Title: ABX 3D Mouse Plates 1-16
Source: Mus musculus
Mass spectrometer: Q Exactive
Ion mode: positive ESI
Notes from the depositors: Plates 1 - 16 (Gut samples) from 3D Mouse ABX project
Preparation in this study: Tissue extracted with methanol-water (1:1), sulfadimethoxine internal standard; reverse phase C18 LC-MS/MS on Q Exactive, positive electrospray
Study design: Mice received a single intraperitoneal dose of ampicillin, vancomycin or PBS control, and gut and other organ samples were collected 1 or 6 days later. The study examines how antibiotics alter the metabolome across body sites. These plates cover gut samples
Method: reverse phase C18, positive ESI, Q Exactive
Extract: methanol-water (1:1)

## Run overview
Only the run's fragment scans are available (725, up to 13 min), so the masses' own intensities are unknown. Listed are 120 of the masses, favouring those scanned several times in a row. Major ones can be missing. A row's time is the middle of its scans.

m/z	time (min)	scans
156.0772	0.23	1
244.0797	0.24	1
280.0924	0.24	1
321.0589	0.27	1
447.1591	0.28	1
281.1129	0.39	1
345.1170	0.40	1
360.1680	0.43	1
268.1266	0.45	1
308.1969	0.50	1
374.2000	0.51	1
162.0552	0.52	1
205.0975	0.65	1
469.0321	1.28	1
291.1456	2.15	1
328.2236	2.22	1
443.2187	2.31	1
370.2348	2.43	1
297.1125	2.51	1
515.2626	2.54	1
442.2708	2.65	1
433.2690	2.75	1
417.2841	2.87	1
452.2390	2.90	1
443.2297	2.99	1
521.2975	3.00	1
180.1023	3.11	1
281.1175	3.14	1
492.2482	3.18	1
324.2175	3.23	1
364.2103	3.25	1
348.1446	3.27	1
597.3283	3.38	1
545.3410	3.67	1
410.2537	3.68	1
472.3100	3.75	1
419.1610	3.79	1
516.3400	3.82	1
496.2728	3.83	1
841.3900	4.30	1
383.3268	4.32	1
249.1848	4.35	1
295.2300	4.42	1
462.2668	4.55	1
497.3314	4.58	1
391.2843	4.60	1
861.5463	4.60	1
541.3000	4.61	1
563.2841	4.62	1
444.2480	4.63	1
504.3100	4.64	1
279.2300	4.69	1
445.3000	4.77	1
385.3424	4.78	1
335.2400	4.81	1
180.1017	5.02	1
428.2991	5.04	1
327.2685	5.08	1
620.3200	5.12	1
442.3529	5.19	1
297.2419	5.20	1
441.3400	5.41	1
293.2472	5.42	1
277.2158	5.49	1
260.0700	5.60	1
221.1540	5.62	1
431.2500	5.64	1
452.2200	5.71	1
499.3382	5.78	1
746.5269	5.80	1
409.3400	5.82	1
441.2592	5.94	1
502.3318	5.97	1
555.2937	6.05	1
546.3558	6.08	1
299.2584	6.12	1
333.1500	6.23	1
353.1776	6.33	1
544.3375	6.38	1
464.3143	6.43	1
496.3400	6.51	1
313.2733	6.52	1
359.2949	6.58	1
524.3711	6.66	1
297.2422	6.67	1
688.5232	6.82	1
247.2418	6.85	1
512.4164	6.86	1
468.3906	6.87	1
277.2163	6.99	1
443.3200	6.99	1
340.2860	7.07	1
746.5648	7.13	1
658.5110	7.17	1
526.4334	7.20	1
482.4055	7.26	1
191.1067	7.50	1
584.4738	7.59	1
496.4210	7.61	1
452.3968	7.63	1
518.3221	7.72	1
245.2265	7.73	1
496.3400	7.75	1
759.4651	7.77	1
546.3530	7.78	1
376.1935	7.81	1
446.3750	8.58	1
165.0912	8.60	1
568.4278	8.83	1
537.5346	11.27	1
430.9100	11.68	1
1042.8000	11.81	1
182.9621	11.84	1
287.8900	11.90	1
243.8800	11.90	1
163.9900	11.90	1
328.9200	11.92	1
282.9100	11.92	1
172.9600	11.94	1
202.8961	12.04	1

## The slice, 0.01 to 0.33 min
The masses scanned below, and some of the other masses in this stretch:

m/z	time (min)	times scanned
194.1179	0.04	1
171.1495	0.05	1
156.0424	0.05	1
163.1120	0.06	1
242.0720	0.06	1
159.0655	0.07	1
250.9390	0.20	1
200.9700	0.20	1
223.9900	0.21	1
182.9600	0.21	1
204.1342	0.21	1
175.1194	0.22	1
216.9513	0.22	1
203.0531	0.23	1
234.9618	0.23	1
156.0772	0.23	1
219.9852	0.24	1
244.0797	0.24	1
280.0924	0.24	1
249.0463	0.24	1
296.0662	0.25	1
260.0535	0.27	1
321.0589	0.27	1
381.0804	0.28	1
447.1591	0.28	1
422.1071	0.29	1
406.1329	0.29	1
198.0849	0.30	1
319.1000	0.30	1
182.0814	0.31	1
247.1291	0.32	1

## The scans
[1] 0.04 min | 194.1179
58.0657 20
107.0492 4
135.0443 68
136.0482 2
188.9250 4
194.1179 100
Tentatively (4-carboxyphenyl)methyl-trimethylazanium, C[N+](C)(C)Cc1ccc(C(=O)O)cc1 (C11H16NO2, [M]+). Estimated probability 0.58.
Annotated peaks:
194.1179 = precursor
135.0443 = C8H7O2+
107.0492 = C7H7O+
58.0657 = C3H8N+
Structure candidates for C11H16NO2 [M]+, most likely first:
(4-carboxyphenyl)methyl-trimethylazanium, C[N+](C)(C)Cc1ccc(C(=O)O)cc1: 58%
(3-carboxyphenyl)methyl-trimethylazanium, C[N+](C)(C)Cc1cccc(C(=O)O)c1: 6%
none of these: 36%

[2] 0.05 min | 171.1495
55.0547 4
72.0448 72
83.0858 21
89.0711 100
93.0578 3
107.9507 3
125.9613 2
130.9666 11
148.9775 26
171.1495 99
Ion C9H19N2O+, likely [M+H]+ of C9H18N2O; structure open. Estimated probability 0.89.
Annotated peaks:
171.1495 = precursor
89.0711 = C3H9N2O+
83.0858 = C6H11+
72.0448 = C3H6NO+
Structure candidates for C9H18N2O [M+H]+, most likely first:
3-Cyclohexyl-1,1-dimethylurea, CN(C)C(=O)NC1CCCCC1: 28%
none of these: 72%

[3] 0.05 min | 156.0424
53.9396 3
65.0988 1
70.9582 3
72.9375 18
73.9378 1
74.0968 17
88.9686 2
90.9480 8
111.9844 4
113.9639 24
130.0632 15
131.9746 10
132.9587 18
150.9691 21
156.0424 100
Likely inorganic or metal-containing ion. This scan alone may not settle the call. Estimated probability 0.78.

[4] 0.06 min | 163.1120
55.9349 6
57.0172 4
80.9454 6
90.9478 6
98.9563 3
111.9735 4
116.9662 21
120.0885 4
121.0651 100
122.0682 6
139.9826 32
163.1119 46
Ion C11H15O+, likely [M+H]+ of C11H14O; structure open. Estimated probability 0.90.
Annotated peaks:
163.1119 = precursor
121.0651 = C8H9O+
Structure candidates for C11H14O [M+H]+, most likely first:
4'-Isopropylacetophenone, CC(=O)c1ccc(C(C)C)cc1: 44%
none of these: 56%

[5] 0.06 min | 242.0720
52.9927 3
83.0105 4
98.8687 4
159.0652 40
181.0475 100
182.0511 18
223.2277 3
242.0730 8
[M+Na]+ of C9H14O6, probably triacetin, CC(=O)OCC(COC(C)=O)OC(C)=O. Estimated probability 0.84. Class: Glycerolipids. The selected precursor is its M+1 isotope peak.

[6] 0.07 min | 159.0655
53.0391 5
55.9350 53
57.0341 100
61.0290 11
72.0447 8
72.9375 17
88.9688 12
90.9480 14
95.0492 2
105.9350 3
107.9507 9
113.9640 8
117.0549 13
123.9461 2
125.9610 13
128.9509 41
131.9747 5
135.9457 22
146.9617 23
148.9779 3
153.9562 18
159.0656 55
Tentative composition C7H11O4+. Possibly formed in the source.

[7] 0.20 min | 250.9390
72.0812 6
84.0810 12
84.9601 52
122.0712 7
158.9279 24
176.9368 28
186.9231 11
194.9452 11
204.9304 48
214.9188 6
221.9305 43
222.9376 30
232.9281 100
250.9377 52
Likely inorganic or metal-containing ion. Estimated probability 0.80.

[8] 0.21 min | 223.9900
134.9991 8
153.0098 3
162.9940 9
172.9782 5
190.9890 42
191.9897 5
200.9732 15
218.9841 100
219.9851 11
Likely metal adduct ion. Estimated probability 0.58.

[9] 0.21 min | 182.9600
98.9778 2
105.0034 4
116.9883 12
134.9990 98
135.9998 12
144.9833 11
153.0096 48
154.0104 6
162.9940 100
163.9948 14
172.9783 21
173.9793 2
Probably not a sample metabolite as such: calcium adduct ion, CaC6H2NO2Na+. Estimated probability 0.59.

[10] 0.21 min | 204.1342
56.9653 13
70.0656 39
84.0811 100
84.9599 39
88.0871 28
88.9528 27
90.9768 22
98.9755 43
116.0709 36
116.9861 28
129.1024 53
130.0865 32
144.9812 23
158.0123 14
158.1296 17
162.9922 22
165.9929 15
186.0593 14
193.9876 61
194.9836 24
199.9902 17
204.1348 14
Tentative composition C8H18N3O3+.

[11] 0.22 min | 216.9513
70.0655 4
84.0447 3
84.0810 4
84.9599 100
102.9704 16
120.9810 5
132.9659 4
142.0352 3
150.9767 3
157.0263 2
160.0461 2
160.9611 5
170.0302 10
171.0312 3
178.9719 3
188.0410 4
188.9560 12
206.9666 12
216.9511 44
Likely inorganic or metal-containing ion. Estimated probability 0.80.

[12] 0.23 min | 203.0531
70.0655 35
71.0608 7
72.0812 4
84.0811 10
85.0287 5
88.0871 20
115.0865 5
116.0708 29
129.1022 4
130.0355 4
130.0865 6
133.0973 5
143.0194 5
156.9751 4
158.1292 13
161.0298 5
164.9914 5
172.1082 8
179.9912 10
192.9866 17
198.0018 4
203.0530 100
By mass alone: 71.0608 C3H7N2+. No confident formula. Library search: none.

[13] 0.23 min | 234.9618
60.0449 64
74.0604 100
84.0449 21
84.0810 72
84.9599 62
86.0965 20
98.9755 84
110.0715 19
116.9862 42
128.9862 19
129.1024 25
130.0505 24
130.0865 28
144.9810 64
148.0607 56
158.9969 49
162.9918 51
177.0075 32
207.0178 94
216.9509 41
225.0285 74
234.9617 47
Likely inorganic or metal-containing ion. This scan alone may not settle the call. Estimated probability 0.78.

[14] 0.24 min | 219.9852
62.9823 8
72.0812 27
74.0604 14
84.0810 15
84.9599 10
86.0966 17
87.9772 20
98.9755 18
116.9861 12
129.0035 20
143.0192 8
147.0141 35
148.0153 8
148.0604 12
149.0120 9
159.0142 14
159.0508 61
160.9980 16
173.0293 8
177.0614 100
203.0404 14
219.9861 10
No confident formula. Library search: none.

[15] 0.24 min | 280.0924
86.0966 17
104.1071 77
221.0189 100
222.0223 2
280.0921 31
Best structure, with high confidence: Glycero-3-phosphocholine, C[N+](C)(C)CCOP(=O)([O-])OCC(O)CO (C8H20NO6P, [M+Na]+). Estimated probability 0.98. Class: Glycerophospholipids.
Annotated peaks:
280.0921 = precursor
221.0189 = C5H11NaO6P+
104.1071 = C5H14NO+ choline
86.0966 = C5H12N+
Structure candidates for C8H20NO6P [M+Na]+, most likely first:
Glycero-3-phosphocholine, C[N+](C)(C)CCOP(=O)([O-])OCC(O)CO: 98%
none of these: 2%

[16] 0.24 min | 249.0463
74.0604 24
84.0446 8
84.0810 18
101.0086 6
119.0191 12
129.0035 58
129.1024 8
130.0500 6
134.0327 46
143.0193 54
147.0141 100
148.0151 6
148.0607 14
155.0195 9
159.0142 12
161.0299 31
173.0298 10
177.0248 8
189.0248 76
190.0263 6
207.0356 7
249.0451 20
Mass differences fit C2H4O2 to 189.0248. By mass alone: 130.0500 C5H8NO3+. No confident formula. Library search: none.

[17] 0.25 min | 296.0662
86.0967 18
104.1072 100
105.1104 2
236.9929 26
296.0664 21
Elutes with scan 15, and together they fit one molecule, C8H20NO6P, as [M+Na]+ there and [M+K]+ here. [M+K]+ of C8H20NO6P, probably Glycero-3-phosphocholine, C[N+](C)(C)CCOP(=O)([O-])OCC(O)CO. Estimated probability 0.87. Class: Glycerophospholipids.
Annotated peaks:
296.0664 = precursor
236.9929 = C5H11KO6P+
104.1072 = C5H14NO+ choline
86.0967 = C5H12N+
Structure candidates for C8H20NO6P [M+K]+, most likely first:
Glycero-3-phosphocholine, C[N+](C)(C)CCOP(=O)([O-])OCC(O)CO: 87%
none of these: 13%

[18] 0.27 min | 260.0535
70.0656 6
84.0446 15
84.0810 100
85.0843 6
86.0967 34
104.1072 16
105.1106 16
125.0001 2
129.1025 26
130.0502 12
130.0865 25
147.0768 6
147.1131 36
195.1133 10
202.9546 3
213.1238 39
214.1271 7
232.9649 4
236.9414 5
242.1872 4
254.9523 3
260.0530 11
Tentative composition C6H15NO8P+. This spectrum alone may not be enough to confirm it. Estimated probability 0.61.
Annotated peaks:
260.0530 = precursor
130.0865 = C6H12NO2+
130.0502 = C5H8NO3+
104.1072 = C5H14NO+
86.0967 = C5H12N+
84.0810 = C5H10N+
84.0446 = C4H6NO+
70.0656 = C4H8N+
Structure candidates for C6H14NO8P [M+H]+, most likely first:
glycero-3-phosphoserine, NC(COP(=O)(O)OCC(O)CO)C(=O)O: 39%
none of these: 61%

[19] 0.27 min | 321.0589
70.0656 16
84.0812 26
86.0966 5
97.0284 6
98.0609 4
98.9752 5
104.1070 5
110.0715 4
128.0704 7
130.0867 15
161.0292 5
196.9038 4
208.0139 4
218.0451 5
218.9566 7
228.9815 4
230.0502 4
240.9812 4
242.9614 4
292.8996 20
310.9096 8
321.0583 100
Likely inorganic or metal-containing ion. This scan alone may not settle the call. Estimated probability 0.69.

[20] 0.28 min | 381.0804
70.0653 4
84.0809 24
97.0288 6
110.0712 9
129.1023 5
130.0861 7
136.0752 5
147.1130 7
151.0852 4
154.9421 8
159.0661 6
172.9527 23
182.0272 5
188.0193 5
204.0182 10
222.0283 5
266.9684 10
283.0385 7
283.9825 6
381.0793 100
By mass alone: 147.1130 C6H15N2O2+, 129.1023 C6H13N2O+, 110.0712 C5H8N3+, 97.0288 C5H5O2+, 84.0809 C5H10N+, 70.0653 C4H8N+. No confident formula. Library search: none.

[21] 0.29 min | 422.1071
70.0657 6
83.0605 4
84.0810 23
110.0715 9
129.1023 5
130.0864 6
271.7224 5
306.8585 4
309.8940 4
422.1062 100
By mass alone: 130.0864 C6H12NO2+, 129.1023 C6H13N2O+, 110.0715 C5H8N3+, 84.0810 C5H10N+, 83.0605 C4H7N2+, 70.0657 C4H8N+. Tentative formulas, best first: C13H21N5O9P+, score 0.31. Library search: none.

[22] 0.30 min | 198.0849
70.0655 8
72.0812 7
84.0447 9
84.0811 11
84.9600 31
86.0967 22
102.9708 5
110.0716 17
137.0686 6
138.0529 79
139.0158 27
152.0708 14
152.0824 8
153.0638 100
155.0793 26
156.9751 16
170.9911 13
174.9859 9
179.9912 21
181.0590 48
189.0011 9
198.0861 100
Tentatively Citrulline, NC(=O)NCCCC(N)C(=O)O (C6H13N3O3, [M+Na]+). Estimated probability 0.61. Class: Carboxylic acids and derivatives. This scan alone may not settle the call.
Annotated peaks:
198.0861 = precursor
181.0590 = C6H10N2NaO3+
155.0793 = C5H12N2NaO2+
153.0638 = C5H10N2NaO2+
138.0529 = C5H9NNaO2+
137.0686 = C5H10N2NaO+
110.0716 = C5H8N3+
86.0967 = C5H12N+
84.0811 = C5H10N+
84.0447 = C4H6NO+
72.0812 = C4H10N+
70.0655 = C4H8N+
Structure candidates for C6H13N3O3 [M+Na]+, most likely first:
Citrulline, NC(=O)NCCCC(N)C(=O)O: 61%
none of these: 39%

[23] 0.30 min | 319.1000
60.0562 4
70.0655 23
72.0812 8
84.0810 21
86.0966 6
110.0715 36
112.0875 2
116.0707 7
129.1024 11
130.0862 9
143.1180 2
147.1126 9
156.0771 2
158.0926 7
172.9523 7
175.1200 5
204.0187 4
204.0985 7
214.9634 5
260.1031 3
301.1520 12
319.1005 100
By mass alone: 158.0926 C6H12N3O2+, 156.0771 C6H10N3O2+, 129.1024 C6H13N2O+, 116.0707 C5H10NO2+, 110.0715 C5H8N3+, 86.0966 C5H12N+, 84.0810 C5H10N+, 72.0812 C4H10N+, 70.0655 C4H8N+. Tentative formulas, best first: C9H15N6O7+, score 0.09. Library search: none.

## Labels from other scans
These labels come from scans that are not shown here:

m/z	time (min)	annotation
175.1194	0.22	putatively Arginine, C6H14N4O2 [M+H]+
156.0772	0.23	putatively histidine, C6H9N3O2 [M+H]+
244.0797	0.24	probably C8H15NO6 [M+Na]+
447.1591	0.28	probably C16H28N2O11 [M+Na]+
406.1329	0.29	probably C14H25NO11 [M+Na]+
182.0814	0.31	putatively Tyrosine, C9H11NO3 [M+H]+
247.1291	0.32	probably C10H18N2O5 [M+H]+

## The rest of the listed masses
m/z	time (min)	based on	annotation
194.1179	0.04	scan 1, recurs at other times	tentatively (4-carboxyphenyl)methyl-trimethylazanium, C11H16NO2 [M]+, usually a lab contaminant (perhaps background, or a peak's tail)
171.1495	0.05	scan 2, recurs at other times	probably C9H18N2O [M+H]+ (perhaps background, or a peak's tail)
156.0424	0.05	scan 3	probably an inorganic or metal-containing ion
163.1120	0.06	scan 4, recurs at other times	probably C11H14O [M+H]+ (perhaps background, or a peak's tail)
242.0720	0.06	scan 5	perhaps an isotope peak of C9H14NaO6+
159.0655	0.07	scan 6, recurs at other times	tentatively C7H11O4+ (perhaps background, or a peak's tail)
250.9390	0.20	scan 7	probably an inorganic or metal-containing ion
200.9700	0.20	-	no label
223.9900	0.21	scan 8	probably a metal adduct ion
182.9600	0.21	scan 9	probably a calcium adduct ion
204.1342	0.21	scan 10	tentatively C8H18N3O3+
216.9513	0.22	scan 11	probably an inorganic or metal-containing ion
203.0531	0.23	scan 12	no label
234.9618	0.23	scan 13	probably an inorganic or metal-containing ion
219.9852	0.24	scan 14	no label
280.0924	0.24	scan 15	Glycero-3-phosphocholine, C8H20NO6P [M+Na]+
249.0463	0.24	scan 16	no label
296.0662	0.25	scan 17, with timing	probably [M+K]+ of the molecule that gives 280.0924 (Glycero-3-phosphocholine)
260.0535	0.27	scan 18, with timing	tentatively C6H15NO8P+, though it may just be [M+K]+ of the molecule that gives 244.0797 (C8H15NO6)
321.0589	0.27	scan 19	probably an inorganic or metal-containing ion
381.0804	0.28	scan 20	no label
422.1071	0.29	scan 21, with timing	probably [M+K]+ of the molecule that gives 406.1329 (C14H25NO11)
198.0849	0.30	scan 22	tentatively Citrulline, C6H13N3O3 [M+Na]+
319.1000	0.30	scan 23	no label

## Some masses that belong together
- At 0.24 min, 2 masses probably come from one molecule, Glycero-3-phosphocholine (C8H20NO6P): 280.0924 [M+Na]+ and 296.0662 [M+K]+.
- At 0.29 min, 2 masses probably come from one molecule, C14H25NO11: 406.1329 [M+Na]+ and 422.1071 [M+K]+.